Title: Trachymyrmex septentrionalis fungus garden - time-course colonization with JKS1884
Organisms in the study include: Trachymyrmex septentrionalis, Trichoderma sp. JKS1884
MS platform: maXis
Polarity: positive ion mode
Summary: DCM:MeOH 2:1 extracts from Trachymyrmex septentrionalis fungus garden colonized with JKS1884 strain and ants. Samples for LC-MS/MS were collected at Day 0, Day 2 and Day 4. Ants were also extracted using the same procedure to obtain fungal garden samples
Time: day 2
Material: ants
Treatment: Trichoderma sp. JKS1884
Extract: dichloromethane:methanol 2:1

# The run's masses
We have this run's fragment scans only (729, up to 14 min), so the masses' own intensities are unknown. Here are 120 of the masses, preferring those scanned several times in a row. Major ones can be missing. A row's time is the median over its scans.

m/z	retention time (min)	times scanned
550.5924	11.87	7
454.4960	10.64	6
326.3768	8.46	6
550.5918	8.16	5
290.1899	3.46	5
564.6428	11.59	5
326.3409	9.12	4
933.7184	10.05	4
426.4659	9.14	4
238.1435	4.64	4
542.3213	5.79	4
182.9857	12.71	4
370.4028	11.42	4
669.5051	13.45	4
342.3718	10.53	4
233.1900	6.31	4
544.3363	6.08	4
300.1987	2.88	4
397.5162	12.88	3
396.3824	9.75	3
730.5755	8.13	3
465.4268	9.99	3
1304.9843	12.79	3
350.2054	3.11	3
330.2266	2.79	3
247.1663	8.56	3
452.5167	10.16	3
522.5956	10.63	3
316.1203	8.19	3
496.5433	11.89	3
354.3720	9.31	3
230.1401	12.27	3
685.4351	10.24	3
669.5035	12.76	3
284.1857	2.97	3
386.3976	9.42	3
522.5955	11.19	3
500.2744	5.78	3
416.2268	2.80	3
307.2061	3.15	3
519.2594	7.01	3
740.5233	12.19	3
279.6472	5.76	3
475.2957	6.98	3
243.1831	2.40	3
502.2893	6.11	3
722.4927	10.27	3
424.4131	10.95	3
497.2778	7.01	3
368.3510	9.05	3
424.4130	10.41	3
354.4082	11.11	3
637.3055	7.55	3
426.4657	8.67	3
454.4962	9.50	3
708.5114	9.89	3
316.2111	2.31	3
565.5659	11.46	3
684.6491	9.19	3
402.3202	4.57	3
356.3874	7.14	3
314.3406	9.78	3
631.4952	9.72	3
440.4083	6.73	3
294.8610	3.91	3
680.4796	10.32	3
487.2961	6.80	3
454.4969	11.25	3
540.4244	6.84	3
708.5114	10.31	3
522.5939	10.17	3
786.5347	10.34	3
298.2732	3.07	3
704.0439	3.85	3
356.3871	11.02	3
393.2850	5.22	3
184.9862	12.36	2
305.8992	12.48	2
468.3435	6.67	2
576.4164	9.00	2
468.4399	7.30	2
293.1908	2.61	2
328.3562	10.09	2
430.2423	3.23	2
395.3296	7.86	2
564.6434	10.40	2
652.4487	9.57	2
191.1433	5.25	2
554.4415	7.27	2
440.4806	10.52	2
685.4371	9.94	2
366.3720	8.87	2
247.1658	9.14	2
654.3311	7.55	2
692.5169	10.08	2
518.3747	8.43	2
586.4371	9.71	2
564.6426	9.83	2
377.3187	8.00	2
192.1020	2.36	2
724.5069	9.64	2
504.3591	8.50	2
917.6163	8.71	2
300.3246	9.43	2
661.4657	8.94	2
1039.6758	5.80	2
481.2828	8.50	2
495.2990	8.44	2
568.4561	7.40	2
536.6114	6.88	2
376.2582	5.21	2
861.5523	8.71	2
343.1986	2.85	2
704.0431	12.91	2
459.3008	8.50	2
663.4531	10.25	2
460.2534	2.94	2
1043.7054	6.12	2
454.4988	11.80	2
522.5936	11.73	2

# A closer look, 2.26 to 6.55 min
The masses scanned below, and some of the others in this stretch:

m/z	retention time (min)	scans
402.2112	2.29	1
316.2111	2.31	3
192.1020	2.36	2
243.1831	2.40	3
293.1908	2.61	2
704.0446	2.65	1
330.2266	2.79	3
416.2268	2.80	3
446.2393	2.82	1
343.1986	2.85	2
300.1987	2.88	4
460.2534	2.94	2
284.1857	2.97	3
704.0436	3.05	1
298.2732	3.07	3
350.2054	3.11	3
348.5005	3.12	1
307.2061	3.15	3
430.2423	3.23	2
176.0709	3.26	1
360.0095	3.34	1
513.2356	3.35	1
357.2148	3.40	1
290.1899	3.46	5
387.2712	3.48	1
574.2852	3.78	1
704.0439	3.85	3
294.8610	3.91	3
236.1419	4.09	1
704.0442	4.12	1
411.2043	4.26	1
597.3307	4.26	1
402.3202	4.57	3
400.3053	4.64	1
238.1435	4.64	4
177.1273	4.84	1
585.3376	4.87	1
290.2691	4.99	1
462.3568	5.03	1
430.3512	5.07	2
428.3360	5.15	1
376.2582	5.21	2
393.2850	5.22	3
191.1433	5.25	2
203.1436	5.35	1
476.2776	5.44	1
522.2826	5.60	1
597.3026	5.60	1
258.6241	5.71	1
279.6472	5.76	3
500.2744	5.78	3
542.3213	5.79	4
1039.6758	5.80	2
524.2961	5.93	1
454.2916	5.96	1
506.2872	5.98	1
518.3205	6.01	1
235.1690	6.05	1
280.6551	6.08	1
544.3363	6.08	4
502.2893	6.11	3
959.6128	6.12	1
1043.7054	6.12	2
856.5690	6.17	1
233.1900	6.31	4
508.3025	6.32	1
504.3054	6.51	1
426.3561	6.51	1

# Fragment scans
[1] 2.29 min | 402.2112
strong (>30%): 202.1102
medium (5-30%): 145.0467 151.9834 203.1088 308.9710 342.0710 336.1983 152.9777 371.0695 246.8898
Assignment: Composition C19H32NO8+; not identified further. This scan alone may not settle the call. Much of the strong signal is not assigned to this ion.

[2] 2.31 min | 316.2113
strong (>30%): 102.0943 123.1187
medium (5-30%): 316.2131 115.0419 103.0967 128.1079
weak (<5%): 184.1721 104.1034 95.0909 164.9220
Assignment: Best ion formula, uncertain: C16H30NO5+. This scan alone may not settle the call. Much of the strong signal is not assigned to this ion.

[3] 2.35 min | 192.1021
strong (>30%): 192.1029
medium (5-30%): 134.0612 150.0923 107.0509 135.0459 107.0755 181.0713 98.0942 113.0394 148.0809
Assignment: Neutral losses: C2H2O to 150.0923. Assigned product ions: 150.0923 C9H12NO+, 134.0612 C8H8NO+, 113.0394 C9H5+. Best ion formula, uncertain: C11H14NO2+.

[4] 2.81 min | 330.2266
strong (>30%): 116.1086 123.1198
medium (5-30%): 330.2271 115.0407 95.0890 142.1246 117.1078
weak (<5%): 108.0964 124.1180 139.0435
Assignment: Ion C17H32NO5+, likely [M+H]+ of C17H31NO5; structure open. This scan alone may not settle the call. Confidence 0.83.

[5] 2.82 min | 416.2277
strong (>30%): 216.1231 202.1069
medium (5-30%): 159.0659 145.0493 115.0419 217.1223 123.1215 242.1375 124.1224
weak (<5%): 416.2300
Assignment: Ion C20H34NO8+, likely [M+H]+ of C20H33NO8; structure open. This scan alone may not settle the call. Confidence 0.84.

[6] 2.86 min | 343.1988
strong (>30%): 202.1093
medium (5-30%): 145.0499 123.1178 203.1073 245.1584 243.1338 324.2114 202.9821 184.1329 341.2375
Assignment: Small ions: 123.1178 C9H15+.

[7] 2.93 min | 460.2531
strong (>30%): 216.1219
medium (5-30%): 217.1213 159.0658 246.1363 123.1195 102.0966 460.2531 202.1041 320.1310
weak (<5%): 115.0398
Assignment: Best ion formula, uncertain: C22H38NO9+. This scan alone may not settle the call.

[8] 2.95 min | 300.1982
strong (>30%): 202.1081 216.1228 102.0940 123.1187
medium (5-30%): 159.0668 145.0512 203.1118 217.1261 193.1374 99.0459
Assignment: Reads as magnesium adduct ion (MgC12H31NO4Na+). Confidence 0.56.

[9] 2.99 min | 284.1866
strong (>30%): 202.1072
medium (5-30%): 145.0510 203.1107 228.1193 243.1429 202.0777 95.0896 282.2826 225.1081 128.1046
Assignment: Best ion formula, uncertain: C15H26NO4+. This scan alone may not settle the call. Confidence 0.80.

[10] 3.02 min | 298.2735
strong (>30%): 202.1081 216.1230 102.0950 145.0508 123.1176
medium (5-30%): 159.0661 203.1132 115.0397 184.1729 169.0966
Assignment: Composition C18H36NO2+; not identified further. Much of the strong signal is not assigned to this ion.

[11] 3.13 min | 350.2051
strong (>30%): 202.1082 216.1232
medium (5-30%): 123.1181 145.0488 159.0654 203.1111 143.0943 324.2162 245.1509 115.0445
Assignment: Best ion formula, uncertain: C18H28N3O4+. This scan alone may not settle the call. Confidence 0.72.
Structure candidates for C18H27N3O4 [M+H]+, most likely first:
- Ala-Phe-Leu, CC(C)CC(NC(=O)C(Cc1ccccc1)NC(=O)C(C)N)C(=O)O, p=0.09
- Ala-Phe-Ile, CCC(C)C(NC(=O)C(Cc1ccccc1)NC(=O)C(C)N)C(=O)O, p=0.05
- not listed, p=0.86

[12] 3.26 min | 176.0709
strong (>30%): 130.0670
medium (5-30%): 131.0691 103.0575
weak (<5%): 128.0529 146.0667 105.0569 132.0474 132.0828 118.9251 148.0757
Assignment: Neutral losses: CH2O2 to 130.0670. Composition C10H10NO2+; not identified further. This scan alone may not settle the call.

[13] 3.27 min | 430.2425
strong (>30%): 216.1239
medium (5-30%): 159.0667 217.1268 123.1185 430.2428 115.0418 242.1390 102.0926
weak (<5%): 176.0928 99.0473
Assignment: [M+H]+ of C21H35NO8, probably COC(=O)CCC(=O)OCCN1C(C)(C)CC(OC(=O)CCC(=O)OC)CC1(C)C. Confidence 0.78. Class: Carboxylic acids and derivatives.
Structure candidates for C21H35NO8 [M+H]+, most likely first:
- COC(=O)CCC(=O)OCCN1C(C)(C)CC(OC(=O)CCC(=O)OC)CC1(C)C, p=0.78
- not listed, p=0.22

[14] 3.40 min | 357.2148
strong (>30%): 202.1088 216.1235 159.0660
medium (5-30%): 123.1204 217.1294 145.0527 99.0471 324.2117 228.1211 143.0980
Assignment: Reads as magnesium adduct ion (MgC17H34N2O2Cl+). Confidence 0.51.

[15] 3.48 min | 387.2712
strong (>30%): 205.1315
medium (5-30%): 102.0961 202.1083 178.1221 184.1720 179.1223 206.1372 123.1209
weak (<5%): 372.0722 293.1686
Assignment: Best ion formula, uncertain: C20H36N4NaO2+. This scan alone may not settle the call. Confidence 0.76.

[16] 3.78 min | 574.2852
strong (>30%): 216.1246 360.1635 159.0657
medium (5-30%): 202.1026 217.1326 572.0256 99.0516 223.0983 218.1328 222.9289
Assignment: Best ion formula, uncertain: C27H44NO12+. This scan alone may not settle the call. Confidence 0.76.

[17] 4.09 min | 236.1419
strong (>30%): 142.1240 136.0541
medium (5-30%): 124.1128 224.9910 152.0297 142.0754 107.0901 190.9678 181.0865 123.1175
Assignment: Small ions: 142.1240 C8H16NO+, 124.1128 C8H14N+, 123.1175 C9H15+. Ranked ion formulas (unconfirmed): C9H22N3O2S+ 0.10.

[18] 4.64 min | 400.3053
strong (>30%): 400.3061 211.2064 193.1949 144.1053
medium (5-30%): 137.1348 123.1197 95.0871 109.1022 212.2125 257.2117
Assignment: Fragment formulas: 257.2117 C15H29O3+, 211.2064 C14H27O+, 193.1949 C14H25+, 109.1022 C8H13+, 95.0871 C7H11+. Best ion formula, uncertain: C22H42NO5+. Confidence 0.78.

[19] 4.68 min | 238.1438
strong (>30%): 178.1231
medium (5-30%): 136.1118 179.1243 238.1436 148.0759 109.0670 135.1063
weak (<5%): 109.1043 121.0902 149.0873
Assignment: Neutral losses: C2H4O2 to 178.1231. Ion C13H20NO3+, likely [M+H]+ of C13H19NO3; structure open. This scan alone may not settle the call. Confidence 0.83.

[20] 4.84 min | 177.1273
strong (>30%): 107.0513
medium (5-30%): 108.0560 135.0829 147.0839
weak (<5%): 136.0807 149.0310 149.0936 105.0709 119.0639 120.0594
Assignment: Best ion formula, uncertain: C12H17O+. This spectrum alone may not be enough to confirm it. Much of the strong signal is not assigned to this ion.

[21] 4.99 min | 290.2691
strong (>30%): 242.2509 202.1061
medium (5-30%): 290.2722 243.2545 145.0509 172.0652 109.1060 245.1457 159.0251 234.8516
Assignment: Best ion formula, uncertain: C16H36NO3+. This scan alone may not settle the call. Much of the strong signal is not assigned to this ion.

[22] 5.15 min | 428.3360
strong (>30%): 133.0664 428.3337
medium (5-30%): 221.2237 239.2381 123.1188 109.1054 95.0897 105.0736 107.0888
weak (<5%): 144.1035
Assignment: Ranked ion formulas (unconfirmed): C24H46NO5+ 0.38.

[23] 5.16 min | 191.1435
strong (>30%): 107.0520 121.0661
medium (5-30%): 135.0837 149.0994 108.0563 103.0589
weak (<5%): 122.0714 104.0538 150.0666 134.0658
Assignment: Best ion formula, uncertain: C13H19O+. This spectrum alone may not be enough to confirm it. Much of the strong signal is not assigned to this ion.

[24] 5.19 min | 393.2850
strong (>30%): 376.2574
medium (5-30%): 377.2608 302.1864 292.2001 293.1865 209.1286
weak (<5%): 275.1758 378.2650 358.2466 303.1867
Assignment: Best ion formula, uncertain: C21H37N4O3+. This ion alone may not settle the call.

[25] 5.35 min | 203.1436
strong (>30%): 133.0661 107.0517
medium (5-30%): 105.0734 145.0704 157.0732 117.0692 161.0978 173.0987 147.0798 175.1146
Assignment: Neutral losses: C3H6 to 161.0978. Best ion formula, uncertain: C14H19O+. This spectrum alone may not be enough to confirm it. Confidence 0.63.

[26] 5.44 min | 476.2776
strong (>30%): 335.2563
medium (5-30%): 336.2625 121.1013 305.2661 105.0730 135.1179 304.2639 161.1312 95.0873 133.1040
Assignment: Composition C23H43NO7P+; not identified further. This scan alone may not settle the call.

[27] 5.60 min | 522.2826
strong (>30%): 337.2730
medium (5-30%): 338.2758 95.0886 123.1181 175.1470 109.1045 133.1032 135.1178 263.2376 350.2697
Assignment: Composition C24H45NO9P+; not identified further. This scan alone may not settle the call.

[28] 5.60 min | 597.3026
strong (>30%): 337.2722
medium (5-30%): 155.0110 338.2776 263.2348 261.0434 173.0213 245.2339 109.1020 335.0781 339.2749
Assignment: Best ion formula, uncertain: C27H50O12P+. This scan alone may not settle the call.

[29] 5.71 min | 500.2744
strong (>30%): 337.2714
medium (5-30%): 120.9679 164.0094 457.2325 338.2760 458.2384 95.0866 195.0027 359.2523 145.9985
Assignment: Assigned product ions: 457.2325 C21H39NaO7P+, 337.2714 C19H38NaO3+, 195.0027 C3H9NaO6P+, 164.0094 C2H8NNaO4P+, 145.9985 C2H6NNaO3P+, 95.0866 C7H11+. Likely the lipid LPE 18:2 (C23H44NO7P, [M+Na]+). Confidence 0.89.

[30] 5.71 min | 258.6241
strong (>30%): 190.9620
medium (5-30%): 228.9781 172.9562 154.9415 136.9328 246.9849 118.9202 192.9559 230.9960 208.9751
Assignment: Reads as inorganic or metal-containing ion. Confidence 0.80.

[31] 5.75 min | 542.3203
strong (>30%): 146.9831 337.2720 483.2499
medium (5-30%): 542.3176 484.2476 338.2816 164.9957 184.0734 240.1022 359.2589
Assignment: Neutral losses: C3H9N to 483.2499. Ion C26H50NNaO7P+, likely [M+Na]+ of C26H50NO7P; structure open. Confidence 0.97.

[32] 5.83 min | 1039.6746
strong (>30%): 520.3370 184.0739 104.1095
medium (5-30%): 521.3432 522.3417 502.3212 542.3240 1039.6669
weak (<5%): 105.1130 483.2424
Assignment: Appears at about the same time as scan 31, and the two masses fit one molecule, C26H50NO7P, as [M+Na]+ there and [2M+H]+ here. The ion is then C52H101N2O14P2+.

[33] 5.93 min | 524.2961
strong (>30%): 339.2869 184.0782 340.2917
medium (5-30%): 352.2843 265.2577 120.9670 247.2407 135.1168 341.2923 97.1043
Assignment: Composition C24H47NO9P+; not identified further. This scan alone may not settle the call.

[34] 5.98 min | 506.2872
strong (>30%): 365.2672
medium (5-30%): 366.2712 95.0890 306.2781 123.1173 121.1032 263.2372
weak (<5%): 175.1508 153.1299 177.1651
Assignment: Best ion formula, uncertain: C24H45NO8P+. This scan alone may not settle the call.

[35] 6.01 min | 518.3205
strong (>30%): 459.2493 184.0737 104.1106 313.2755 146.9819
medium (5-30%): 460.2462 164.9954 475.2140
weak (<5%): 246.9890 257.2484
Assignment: Neutral losses: C3H9N to 459.2493. Assigned product ions: 460.2462 C20H40NNaO7P+, 459.2493 C21H41NaO7P+, 313.2755 C19H37O3+, 146.9819 C2H5NaO4P+. Tentatively the lipid LPC 16:0 (C24H50NO7P, [M+Na]+). Confidence 0.68.

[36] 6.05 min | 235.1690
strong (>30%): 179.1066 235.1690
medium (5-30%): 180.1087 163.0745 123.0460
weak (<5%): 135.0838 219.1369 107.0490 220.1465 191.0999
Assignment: Ion C15H23O2+, likely [M+H]+ of C15H22O2; structure open. This scan alone may not settle the call. Confidence 0.90.

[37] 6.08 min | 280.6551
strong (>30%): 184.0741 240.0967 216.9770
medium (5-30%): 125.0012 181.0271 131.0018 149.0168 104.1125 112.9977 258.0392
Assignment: Reads as inorganic or metal-containing ion. This scan alone may not settle the call. Confidence 0.77.

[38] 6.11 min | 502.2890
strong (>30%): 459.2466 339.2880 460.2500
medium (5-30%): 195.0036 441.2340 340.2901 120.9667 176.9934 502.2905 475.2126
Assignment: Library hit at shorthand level: LPE 18:1 | C23H46NO7P | [M+Na]+.

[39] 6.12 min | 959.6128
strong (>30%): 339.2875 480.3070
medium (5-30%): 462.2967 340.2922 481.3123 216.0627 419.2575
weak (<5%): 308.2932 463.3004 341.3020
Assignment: Comes out with scan 38, and together they fit one molecule, C23H46NO7P, as [M+Na]+ there and [2M+H]+ here. So this ion is probably C46H93N2O14P2+.

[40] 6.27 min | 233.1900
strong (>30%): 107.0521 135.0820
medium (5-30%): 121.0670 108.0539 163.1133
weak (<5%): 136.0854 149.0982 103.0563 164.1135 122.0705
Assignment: Best ion formula, uncertain: C16H25O+. This scan alone may not settle the call. Much of the strong signal is not assigned to this ion.

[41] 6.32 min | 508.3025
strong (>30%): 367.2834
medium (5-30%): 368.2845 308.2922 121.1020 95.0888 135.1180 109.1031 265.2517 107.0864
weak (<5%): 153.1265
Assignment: Best ion formula, uncertain: C24H47NO8P+. This scan alone may not settle the call.

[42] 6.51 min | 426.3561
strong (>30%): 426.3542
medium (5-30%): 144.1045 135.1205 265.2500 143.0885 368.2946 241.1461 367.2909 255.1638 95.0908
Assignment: Unknown.

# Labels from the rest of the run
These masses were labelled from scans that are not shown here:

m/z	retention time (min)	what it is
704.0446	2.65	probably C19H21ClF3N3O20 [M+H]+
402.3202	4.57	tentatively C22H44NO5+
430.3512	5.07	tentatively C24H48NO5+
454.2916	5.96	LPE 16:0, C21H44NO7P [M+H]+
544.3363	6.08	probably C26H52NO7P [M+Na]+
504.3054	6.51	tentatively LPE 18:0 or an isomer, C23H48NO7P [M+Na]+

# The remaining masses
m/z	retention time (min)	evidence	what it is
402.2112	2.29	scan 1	probably C19H32NO8+ (the spectrum may be mixed)
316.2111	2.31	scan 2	tentatively C16H30NO5+ (the spectrum may be mixed)
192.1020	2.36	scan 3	tentatively C11H14NO2+
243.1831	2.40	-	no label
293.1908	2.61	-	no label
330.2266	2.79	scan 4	probably C17H31NO5 [M+H]+
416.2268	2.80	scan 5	probably C20H33NO8 [M+H]+
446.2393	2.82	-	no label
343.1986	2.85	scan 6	no label
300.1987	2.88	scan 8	probably a magnesium adduct ion
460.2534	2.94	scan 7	tentatively C22H38NO9+
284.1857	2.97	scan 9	tentatively C15H26NO4+
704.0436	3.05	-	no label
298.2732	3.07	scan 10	probably C18H36NO2+ (the spectrum may be mixed)
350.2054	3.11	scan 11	tentatively C18H28N3O4+
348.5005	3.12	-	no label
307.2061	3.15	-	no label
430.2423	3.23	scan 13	likely COC(=O)CCC(=O)OCCN1C(C)(C)CC(OC(=O)CCC(=O)OC)CC1(C)C, C21H35NO8 [M+H]+, usually a lab contaminant
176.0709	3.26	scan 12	probably C10H10NO2+
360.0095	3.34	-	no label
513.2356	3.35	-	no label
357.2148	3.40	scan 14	probably a magnesium adduct ion
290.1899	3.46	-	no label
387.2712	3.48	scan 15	tentatively C20H36N4NaO2+
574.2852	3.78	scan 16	tentatively C27H44NO12+
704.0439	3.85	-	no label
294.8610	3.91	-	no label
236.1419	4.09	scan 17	no label
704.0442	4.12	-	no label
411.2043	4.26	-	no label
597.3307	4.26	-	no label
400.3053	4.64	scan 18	tentatively C22H42NO5+
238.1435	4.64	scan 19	probably C13H19NO3 [M+H]+
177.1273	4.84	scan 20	tentatively C12H17O+ (the spectrum may be mixed)
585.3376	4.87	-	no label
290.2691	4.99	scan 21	tentatively C16H36NO3+ (the spectrum may be mixed)
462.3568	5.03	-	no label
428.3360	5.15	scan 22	no label
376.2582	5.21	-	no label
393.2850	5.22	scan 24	tentatively C21H37N4O3+
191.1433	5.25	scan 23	tentatively C13H19O+ (the spectrum may be mixed)
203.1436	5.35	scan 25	tentatively C14H19O+
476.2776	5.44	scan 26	probably C23H43NO7P+
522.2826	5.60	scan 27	probably C24H45NO9P+
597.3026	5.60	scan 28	tentatively C27H50O12P+
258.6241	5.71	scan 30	probably an inorganic or metal-containing ion
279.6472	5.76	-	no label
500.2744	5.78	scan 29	likely LPE 18:2, C23H44NO7P [M+Na]+
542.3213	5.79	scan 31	probably C26H50NO7P [M+Na]+
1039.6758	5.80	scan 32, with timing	probably [2M+H]+ of the molecule that gives 542.3213 (C26H50NO7P)
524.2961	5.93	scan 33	probably C24H47NO9P+
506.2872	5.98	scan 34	tentatively C24H45NO8P+
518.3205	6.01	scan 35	tentatively LPC 16:0, C24H50NO7P [M+Na]+
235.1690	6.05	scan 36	probably C15H22O2 [M+H]+
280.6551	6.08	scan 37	probably an inorganic or metal-containing ion
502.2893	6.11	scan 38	putatively LPE 18:1, C23H46NO7P [M+Na]+
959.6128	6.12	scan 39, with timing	probably [2M+H]+ of the molecule that gives 502.2893 (putatively LPE 18:1)
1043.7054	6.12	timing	probably [2M+H]+ of the molecule that gives 544.3363 (C26H52NO7P)
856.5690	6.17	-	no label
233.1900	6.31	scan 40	tentatively C16H25O+ (the spectrum may be mixed)
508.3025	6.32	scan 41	tentatively C24H47NO8P+
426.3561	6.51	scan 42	no label

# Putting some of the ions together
- At 5.79 min, 2 masses probably come from one molecule, C26H50NO7P: 542.3213 [M+Na]+ and 1039.6758 [2M+H]+.
- At 6.08 min, 2 masses probably come from one molecule, C26H52NO7P: 544.3363 [M+Na]+ and 1043.7054 [2M+H]+.
- At 6.11 min, 2 masses probably come from one molecule, putatively LPE 18:1 (C23H46NO7P): 502.2893 [M+Na]+ and 959.6128 [2M+H]+.